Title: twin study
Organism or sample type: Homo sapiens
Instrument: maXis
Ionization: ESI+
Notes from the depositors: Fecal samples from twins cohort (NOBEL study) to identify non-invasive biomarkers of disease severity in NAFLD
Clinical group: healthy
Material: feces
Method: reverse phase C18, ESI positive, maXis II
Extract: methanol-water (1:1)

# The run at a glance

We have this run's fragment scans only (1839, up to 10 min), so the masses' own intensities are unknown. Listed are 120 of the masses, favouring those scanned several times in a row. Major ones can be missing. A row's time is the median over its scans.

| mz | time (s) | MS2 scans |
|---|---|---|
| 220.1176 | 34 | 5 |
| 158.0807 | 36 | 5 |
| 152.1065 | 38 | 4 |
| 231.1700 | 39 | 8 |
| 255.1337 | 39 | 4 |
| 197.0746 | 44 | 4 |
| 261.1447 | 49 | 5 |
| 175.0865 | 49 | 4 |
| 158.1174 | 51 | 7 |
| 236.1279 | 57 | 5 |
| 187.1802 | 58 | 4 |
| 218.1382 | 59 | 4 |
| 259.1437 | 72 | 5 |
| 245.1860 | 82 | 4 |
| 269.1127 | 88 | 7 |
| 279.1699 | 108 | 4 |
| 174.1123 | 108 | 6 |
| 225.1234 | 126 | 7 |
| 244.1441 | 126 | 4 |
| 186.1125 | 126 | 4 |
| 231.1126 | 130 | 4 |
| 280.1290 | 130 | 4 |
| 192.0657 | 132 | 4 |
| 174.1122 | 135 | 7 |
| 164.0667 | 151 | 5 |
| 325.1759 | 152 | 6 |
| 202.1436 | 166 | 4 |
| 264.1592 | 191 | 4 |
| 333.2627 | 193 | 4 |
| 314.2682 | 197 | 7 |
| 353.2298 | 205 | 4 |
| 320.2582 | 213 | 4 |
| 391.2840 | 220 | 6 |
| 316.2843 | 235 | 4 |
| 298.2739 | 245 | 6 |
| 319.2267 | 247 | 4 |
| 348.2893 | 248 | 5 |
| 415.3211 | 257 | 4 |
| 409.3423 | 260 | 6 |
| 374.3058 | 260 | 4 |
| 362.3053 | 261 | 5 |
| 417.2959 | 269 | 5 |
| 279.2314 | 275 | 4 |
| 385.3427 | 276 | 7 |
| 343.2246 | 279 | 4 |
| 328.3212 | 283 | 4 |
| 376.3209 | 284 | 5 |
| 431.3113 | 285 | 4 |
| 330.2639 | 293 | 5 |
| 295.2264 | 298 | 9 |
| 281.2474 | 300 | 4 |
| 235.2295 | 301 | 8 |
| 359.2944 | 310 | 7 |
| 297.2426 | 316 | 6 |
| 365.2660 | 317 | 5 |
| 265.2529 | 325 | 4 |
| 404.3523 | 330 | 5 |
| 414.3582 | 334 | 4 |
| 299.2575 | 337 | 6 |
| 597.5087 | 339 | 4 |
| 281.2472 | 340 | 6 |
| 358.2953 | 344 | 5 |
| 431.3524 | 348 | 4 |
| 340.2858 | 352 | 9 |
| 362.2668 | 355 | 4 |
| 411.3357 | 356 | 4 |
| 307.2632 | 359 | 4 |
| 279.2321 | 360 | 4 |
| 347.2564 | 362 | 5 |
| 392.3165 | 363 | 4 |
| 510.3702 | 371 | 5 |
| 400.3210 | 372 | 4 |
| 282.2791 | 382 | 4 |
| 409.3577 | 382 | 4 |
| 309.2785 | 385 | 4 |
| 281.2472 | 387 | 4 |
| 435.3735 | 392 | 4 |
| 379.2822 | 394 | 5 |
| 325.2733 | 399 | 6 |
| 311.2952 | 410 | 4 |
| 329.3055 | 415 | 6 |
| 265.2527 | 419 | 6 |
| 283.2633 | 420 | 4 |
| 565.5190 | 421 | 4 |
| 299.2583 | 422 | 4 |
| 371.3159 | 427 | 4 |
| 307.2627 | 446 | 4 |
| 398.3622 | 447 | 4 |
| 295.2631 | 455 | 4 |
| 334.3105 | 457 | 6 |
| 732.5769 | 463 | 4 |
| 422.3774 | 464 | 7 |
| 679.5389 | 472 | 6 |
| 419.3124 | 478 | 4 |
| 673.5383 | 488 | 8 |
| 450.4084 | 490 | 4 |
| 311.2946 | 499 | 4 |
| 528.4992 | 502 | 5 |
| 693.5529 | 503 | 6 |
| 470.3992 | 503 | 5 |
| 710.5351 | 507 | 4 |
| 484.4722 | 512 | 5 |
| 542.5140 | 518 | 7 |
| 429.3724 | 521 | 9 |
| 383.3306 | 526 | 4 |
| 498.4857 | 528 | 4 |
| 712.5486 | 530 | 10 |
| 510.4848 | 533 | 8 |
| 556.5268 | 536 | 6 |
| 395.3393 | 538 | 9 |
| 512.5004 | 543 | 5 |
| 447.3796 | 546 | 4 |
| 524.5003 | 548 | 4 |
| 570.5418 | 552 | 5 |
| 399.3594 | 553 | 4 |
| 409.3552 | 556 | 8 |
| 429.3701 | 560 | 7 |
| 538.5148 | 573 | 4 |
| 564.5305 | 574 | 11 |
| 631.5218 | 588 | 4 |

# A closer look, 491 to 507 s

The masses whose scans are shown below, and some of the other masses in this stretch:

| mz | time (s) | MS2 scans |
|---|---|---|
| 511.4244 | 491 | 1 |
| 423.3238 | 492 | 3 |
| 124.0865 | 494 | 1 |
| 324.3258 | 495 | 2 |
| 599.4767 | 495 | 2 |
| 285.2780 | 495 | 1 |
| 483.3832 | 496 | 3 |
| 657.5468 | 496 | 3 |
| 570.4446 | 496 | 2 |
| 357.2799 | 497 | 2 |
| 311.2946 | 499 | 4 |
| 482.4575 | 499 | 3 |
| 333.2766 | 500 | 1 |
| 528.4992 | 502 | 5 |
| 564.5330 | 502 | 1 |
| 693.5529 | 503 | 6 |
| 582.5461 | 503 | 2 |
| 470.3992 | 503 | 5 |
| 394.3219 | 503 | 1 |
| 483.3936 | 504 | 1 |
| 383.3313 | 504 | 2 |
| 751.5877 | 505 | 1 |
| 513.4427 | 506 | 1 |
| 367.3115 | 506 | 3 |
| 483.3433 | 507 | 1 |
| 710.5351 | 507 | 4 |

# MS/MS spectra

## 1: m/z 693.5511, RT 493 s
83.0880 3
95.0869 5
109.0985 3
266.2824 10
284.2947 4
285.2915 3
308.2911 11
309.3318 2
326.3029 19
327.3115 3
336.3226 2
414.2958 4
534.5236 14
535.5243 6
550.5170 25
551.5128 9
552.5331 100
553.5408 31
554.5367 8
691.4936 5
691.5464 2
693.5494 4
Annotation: Likely the lipid PE-Cer 35:0;O3 (C37H77N2O7P, [M+H]+). (p = 0.88).
Peak formulas, by exact mass: 266.2824: C18H36N+; 284.2947: C18H38NO+; 326.3029: C20H40NO2+; 534.5236: C35H68NO2+; 550.5170: C35H68NO3+; 551.5128: C34H67N2O3+; 552.5331: C35H70NO3+; 693.5494: C37H78N2O7P+ precursor

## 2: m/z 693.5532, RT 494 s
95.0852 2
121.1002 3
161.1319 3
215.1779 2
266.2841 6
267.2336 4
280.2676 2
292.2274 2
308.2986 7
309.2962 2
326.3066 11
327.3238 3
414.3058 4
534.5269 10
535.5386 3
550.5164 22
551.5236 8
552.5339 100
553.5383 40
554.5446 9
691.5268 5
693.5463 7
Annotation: Tentatively the lipid PE-Cer 35:0;O3 (C37H77N2O7P, [M+H]+). (p = 0.94).
Peak formulas, by exact mass: 266.2841: C18H36N+; 326.3066: C20H40NO2+; 550.5164: C35H68NO3+; 552.5339: C35H70NO3+; 693.5463: C37H78N2O7P+ precursor

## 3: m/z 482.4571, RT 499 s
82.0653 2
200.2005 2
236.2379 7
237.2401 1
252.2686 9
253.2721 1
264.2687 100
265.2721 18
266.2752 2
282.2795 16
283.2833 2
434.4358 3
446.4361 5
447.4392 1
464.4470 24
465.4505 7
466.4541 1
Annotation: The fragments point to ceramide: Cer 18:1;O2/12:0, C30H59NO3, [M+H]+. Double-bond positions are not determined.
Peak formulas, by exact mass: 236.2379: C16H30N+; 252.2686: C17H34N+; 264.2687: C18H34N+; 282.2795: C18H36NO+; 446.4361: C30H56NO+ (2 H2O lost); 464.4470: C30H58NO2+ (H2O lost)

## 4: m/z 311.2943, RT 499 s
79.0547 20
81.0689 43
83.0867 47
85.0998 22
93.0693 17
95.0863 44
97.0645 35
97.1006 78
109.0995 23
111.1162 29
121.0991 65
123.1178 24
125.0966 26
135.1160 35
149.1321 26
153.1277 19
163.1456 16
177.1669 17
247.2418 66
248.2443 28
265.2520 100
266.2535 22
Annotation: Ion C20H39O2+, likely [M+H]+ of C20H38O2; structure open. (p = 0.95). Class: Fatty Acyls.
Peak formulas, by exact mass: 79.0547: C6H7+; 81.0689: C6H9+; 93.0693: C7H9+; 95.0863: C7H11+; 97.0645: C6H9O+; 97.1006: C7H13+; 111.1162: C8H15+; 125.0966: C8H13O+; 135.1160: C10H15+; 149.1321: C11H17+; 153.1277: C10H17O+; 247.2418: C18H31+; 265.2520: C18H33O+ (C2H6O lost)

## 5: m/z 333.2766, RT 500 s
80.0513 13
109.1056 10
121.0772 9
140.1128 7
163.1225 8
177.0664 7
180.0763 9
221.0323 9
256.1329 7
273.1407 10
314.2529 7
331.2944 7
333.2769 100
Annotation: Elutes with scan 4, and together they fit one molecule, C20H38O2, as [M+H]+ there and [M+Na]+ here. So this ion is probably C20H38NaO2+.

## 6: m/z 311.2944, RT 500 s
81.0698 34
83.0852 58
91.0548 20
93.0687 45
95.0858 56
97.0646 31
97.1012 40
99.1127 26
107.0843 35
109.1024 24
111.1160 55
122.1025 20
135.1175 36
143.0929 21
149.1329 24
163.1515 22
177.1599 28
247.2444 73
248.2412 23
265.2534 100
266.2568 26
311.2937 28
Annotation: Ion C20H39O2+, likely [M+H]+ of C20H38O2; structure open. (p = 0.78). Class: Fatty Acyls.
Peak formulas, by exact mass: 81.0698: C6H9+; 83.0852: C6H11+; 91.0548: C7H7+; 93.0687: C7H9+; 95.0858: C7H11+; 97.0646: C6H9O+; 97.1012: C7H13+; 107.0843: C8H11+; 111.1160: C8H15+; 135.1175: C10H15+; 149.1329: C11H17+; 265.2534: C18H33O+ (C2H6O lost); 311.2937: C20H39O2+ precursor

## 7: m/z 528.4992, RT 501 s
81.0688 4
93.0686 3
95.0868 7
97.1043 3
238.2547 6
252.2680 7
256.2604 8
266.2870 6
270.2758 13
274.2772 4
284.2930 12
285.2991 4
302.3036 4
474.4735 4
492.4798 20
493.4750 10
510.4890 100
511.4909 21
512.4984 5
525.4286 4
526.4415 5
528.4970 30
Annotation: Tentatively the lipid Cer 32:0;O3 (C32H65NO4, [M+H]+). A better scan would help confirm this. (p = 0.68).
Peak formulas, by exact mass: 81.0688: C6H9+; 252.2680: C17H34N+; 284.2930: C18H38NO+; 492.4798: C32H62NO2+ (2 H2O lost); 510.4890: C32H64NO3+ (H2O lost); 528.4970: C32H66NO4+ precursor

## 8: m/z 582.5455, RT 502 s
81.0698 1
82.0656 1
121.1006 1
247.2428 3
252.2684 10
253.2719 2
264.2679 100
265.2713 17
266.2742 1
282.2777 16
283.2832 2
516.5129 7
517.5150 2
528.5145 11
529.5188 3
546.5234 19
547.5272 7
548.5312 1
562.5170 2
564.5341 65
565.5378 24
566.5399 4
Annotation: Ion C36H72NO4+, likely [M+H]+ of C36H71NO4; structure open. (p = 1.00). Class: Sphingolipids.
Peak formulas, by exact mass: 252.2684: C17H34N+; 264.2679: C18H34N+; 282.2777: C18H36NO+; 516.5129: C35H66NO+; 528.5145: C36H66NO+ (3 H2O lost); 546.5234: C36H68NO2+ (2 H2O lost); 564.5341: C36H70NO3+ (H2O lost)

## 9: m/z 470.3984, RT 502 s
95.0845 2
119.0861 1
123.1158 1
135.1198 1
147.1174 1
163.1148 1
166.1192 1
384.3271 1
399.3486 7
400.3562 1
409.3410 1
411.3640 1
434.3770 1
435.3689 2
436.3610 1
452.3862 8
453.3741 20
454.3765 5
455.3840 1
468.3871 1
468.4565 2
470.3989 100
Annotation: Composition C31H52NO2+; not identified further. (p = 0.96).
Peak formulas, by exact mass: 95.0845: C7H11+; 119.0861: C9H11+; 123.1158: C9H15+; 147.1174: C11H15+; 384.3271: C26H42NO+ (C5H10O lost); 399.3486: C27H45NO+•; 400.3562: C27H46NO+ (C4H6O lost); 411.3640: C29H47O+ (C2H5NO lost); 434.3770: C31H48N+ (2 H2O lost); 452.3862: C31H50NO+ (H2O lost); 453.3741: C31H49O2+ (NH3 lost); 470.3989: C31H52NO2+ precursor

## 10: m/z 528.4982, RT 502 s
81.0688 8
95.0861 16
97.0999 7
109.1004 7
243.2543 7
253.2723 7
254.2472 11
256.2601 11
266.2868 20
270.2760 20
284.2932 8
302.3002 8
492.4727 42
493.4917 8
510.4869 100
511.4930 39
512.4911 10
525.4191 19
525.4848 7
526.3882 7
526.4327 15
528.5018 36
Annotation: Likely the lipid Cer 32:0;O3 (C32H65NO4, [M+H]+). (p = 0.74).
Peak formulas, by exact mass: 81.0688: C6H9+; 95.0861: C7H11+; 97.0999: C7H13+; 109.1004: C8H13+; 254.2472: C16H32NO+; 284.2932: C18H38NO+; 510.4869: C32H64NO3+ (H2O lost); 528.5018: C32H66NO4+ precursor

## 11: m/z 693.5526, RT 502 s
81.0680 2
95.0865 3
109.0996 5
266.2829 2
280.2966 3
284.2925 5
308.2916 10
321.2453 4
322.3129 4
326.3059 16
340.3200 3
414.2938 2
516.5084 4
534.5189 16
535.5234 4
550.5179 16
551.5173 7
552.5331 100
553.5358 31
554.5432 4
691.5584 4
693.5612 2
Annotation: Likely the lipid PE-Cer 35:0;O3 (C37H77N2O7P, [M+H]+). (p = 0.88).
Peak formulas, by exact mass: 284.2925: C18H38NO+; 326.3059: C20H40NO2+; 550.5179: C35H68NO3+; 552.5331: C35H70NO3+

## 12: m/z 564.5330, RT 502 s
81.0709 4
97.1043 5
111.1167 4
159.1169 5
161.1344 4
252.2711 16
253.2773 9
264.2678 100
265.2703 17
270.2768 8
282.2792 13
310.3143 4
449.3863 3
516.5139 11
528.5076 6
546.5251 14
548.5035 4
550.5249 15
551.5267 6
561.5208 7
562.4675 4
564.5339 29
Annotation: Elutes with scan 8, and the two masses fit one molecule, C36H71NO4, as [M+H]+ there and [M+H-H2O]+ here. From this scan alone: The fragments point to ceramide: Cer 18:1;O2/18:1, C36H69NO3, [M+H]+.
Peak formulas, by exact mass: 111.1167: C8H15+; 159.1169: C12H15+; 264.2678: C18H34N+; 270.2768: C17H36NO+; 282.2792: C18H36NO+; 516.5139: C35H66NO+ (CH4O2 lost); 546.5251: C36H68NO2+ (H2O lost); 564.5339: C36H70NO3+ precursor

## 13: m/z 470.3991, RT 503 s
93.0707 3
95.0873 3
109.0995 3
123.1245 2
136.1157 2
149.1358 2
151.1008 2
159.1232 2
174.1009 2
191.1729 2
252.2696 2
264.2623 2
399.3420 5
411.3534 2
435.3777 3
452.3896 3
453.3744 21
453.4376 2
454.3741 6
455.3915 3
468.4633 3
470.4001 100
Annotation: Best ion formula, uncertain: C31H52NO2+.

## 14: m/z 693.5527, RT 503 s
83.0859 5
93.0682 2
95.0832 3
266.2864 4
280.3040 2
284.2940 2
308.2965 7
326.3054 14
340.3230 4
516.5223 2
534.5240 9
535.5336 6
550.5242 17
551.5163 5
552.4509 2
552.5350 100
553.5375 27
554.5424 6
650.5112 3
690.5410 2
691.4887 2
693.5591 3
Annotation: Likely the lipid PE-Cer 35:0;O3 (C37H77N2O7P, [M+H]+). (p = 0.88).
Peak formulas, by exact mass: 83.0859: C6H11+; 326.3054: C20H40NO2+; 534.5240: C35H68NO2+; 551.5163: C34H67N2O3+; 552.5350: C35H70NO3+

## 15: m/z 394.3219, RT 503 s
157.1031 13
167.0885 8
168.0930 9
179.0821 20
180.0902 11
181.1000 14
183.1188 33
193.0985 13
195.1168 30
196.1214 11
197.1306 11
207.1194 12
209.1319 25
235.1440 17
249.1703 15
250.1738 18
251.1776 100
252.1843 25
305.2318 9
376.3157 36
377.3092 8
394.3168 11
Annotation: Unknown.

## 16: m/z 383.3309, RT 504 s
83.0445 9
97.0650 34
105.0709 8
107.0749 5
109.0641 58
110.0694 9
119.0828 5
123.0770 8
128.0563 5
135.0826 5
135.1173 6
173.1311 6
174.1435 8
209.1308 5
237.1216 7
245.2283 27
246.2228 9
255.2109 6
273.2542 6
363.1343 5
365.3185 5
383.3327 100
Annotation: Best ion formula, uncertain: C27H43O+. (p = 0.88).
Peak formulas, by exact mass: 97.0650: C6H9O+; 109.0641: C7H9O+; 135.1173: C10H15+; 173.1311: C13H17+; 209.1308: C16H17+; 255.2109: C19H27+; 365.3185: C27H41+ (H2O lost); 383.3327: C27H43O+ precursor
Candidates for C27H42O [M+H]+, with the chance of each: CC(=CCCC(C)C)C1CCC2C3CCC4=CC(=O)CCC4(C)C3CCC12C (0.05); CC(C)CCCC(C)C1=CCC2C3CCC4=CC(=O)CCC4(C)C3CCC12C (0.04); CCC(C)C=CC(C)C1CCC2C3CCC4=CC(=O)CCC4(C)C3CCC12C (0.03); other (0.88)

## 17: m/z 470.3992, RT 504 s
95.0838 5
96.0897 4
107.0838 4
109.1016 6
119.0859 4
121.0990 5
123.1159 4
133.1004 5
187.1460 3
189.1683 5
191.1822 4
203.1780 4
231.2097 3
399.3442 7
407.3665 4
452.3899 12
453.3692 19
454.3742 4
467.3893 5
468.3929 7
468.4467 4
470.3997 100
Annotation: Best ion formula, uncertain: C31H52NO2+.

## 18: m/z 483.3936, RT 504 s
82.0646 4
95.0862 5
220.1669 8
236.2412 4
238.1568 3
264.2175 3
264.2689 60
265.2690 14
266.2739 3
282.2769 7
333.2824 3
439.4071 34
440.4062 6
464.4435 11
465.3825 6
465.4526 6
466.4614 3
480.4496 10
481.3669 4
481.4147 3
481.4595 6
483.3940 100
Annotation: Mass differences fit H2O to 465.3825. Low-mass fragments fit 95.0862 C7H11+, 82.0646 C5H8N+.

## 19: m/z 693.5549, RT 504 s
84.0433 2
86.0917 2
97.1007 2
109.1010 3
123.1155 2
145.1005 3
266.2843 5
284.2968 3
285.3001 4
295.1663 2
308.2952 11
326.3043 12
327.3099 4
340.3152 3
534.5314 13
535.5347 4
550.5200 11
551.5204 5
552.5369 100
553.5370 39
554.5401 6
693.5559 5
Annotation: Likely the lipid PE-Cer 35:0;O3 (C37H77N2O7P, [M+H]+). (p = 0.89).
Peak formulas, by exact mass: 266.2843: C18H36N+; 308.2952: C20H38NO+; 326.3043: C20H40NO2+; 550.5200: C35H68NO3+; 552.5369: C35H70NO3+

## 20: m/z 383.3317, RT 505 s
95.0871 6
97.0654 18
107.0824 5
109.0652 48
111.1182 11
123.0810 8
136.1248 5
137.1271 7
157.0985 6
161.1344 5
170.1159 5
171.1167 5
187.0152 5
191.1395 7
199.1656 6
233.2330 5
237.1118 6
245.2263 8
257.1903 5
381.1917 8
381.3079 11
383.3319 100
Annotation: Best ion formula, uncertain: C27H43O+. A better scan would help confirm this. (p = 0.87).
Peak formulas, by exact mass: 97.0654: C6H9O+; 109.0652: C7H9O+; 123.0810: C8H11O+; 171.1167: C13H15+; 245.2263: C18H29+; 257.1903: C18H25O+; 383.3319: C27H43O+ precursor
Candidates for C27H42O [M+H]+, with the chance of each: CC(=CCCC(C)C)C1CCC2C3CCC4=CC(=O)CCC4(C)C3CCC12C (0.04); CC(C)CCCC(C)C1=CCC2C3CCC4=CC(=O)CCC4(C)C3CCC12C (0.03); CCC(C)C=CC(C)C1CCC2C3CCC4=CC(=O)CCC4(C)C3CCC12C (0.03); other (0.90)

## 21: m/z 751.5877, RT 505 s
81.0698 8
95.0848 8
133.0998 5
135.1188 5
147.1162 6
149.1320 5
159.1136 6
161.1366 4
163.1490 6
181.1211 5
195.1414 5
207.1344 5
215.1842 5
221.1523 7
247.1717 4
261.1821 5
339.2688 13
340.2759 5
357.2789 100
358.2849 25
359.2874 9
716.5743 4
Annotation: Ion C48H79O6+, likely [M+H]+ of C48H78O6; structure open. (p = 0.78).
Peak formulas, by exact mass: 81.0698: C6H9+; 95.0848: C7H11+; 133.0998: C10H13+; 147.1162: C11H15+; 149.1320: C11H17+; 181.1211: C11H17O2+; 221.1523: C14H21O2+; 339.2688: C24H35O+; 357.2789: C24H37O2+
Candidates for C48H78O6 [M+H]+, with the chance of each: CC(CCC(=O)O)C1CCC2C3CCC4CC(OC(=O)CCC(C)C5CCC6C7CC(O)C8CC(O)CCC8(C)C7CCC56C)CCC4(C)C3CCC12C (0.12); CC(CCC(=O)OC1CCC2(C)C(CCC3C2CC(O)C2(C)C(C(C)CCC(=O)O)CCC32)C1)C1CCC2C3CCC4CC(O)CCC4(C)C3CCC12C (0.09); CC(CCC(=O)O)C1CCC2C3CCC4CC(OC(=O)CCC(C)C5CCC6C7CCC8CC(O)CCC8(C)C7CC(O)C56C)CCC4(C)C3CCC12C (0.08); CC(CCC(=O)OC1CCC2(C)C(C1)CC(O)C1C2CCC2(C)C(C(C)CCC(=O)O)CCC12)C1CCC2C3CCC4CC(O)CCC4(C)C3CCC12C (in silico) (0.06); CC(CCC(=O)O)C1CCC2C3CCC4CC(OC(=O)CCC(C)C5CCC6C7C(O)CC8CC(O)CCC8(C)C7CCC56C)CCC4(C)C3CCC12C (0.05); other (0.60)

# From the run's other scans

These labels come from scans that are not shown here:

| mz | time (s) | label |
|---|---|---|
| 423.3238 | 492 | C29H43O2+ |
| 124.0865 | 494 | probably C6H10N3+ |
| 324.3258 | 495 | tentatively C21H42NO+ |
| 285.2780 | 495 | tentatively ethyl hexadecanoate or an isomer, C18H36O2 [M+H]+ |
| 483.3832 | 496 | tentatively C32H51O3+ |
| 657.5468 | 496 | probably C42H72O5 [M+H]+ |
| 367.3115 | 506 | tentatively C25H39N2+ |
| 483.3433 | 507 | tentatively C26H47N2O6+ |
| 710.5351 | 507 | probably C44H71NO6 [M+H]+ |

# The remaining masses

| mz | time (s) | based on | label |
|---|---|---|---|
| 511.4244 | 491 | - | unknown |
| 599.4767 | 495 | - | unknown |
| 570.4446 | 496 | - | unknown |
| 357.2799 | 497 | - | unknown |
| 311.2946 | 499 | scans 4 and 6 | probably C20H38O2 [M+H]+ |
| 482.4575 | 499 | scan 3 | Cer 18:1;O2/12:0, C30H59NO3 [M+H]+ |
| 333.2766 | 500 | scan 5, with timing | probably [M+Na]+ of the molecule that gives 311.2946 (C20H38O2) |
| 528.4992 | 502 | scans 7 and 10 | likely Cer 32:0;O3, C32H65NO4 [M+H]+ |
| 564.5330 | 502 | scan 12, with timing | Cer 18:1;O2/18:1, C36H69NO3 [M+H]+, though it may just be [M+H-H2O]+ of the molecule that gives 582.5461 (C36H71NO4) |
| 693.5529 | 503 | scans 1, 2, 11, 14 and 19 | likely PE-Cer 35:0;O3, C37H77N2O7P [M+H]+ |
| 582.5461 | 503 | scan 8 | probably C36H71NO4 [M+H]+ |
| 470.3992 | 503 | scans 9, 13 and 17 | C31H52NO2+ |
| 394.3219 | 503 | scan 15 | unknown |
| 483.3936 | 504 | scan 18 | unknown |
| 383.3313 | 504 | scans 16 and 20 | tentatively C27H43O+ |
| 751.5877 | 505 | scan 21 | probably C48H78O6 [M+H]+ |
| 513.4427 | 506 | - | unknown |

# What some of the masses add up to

- At 499 s, 2 masses probably come from one molecule, C20H38O2: 311.2946 [M+H]+ and 333.2766 [M+Na]+.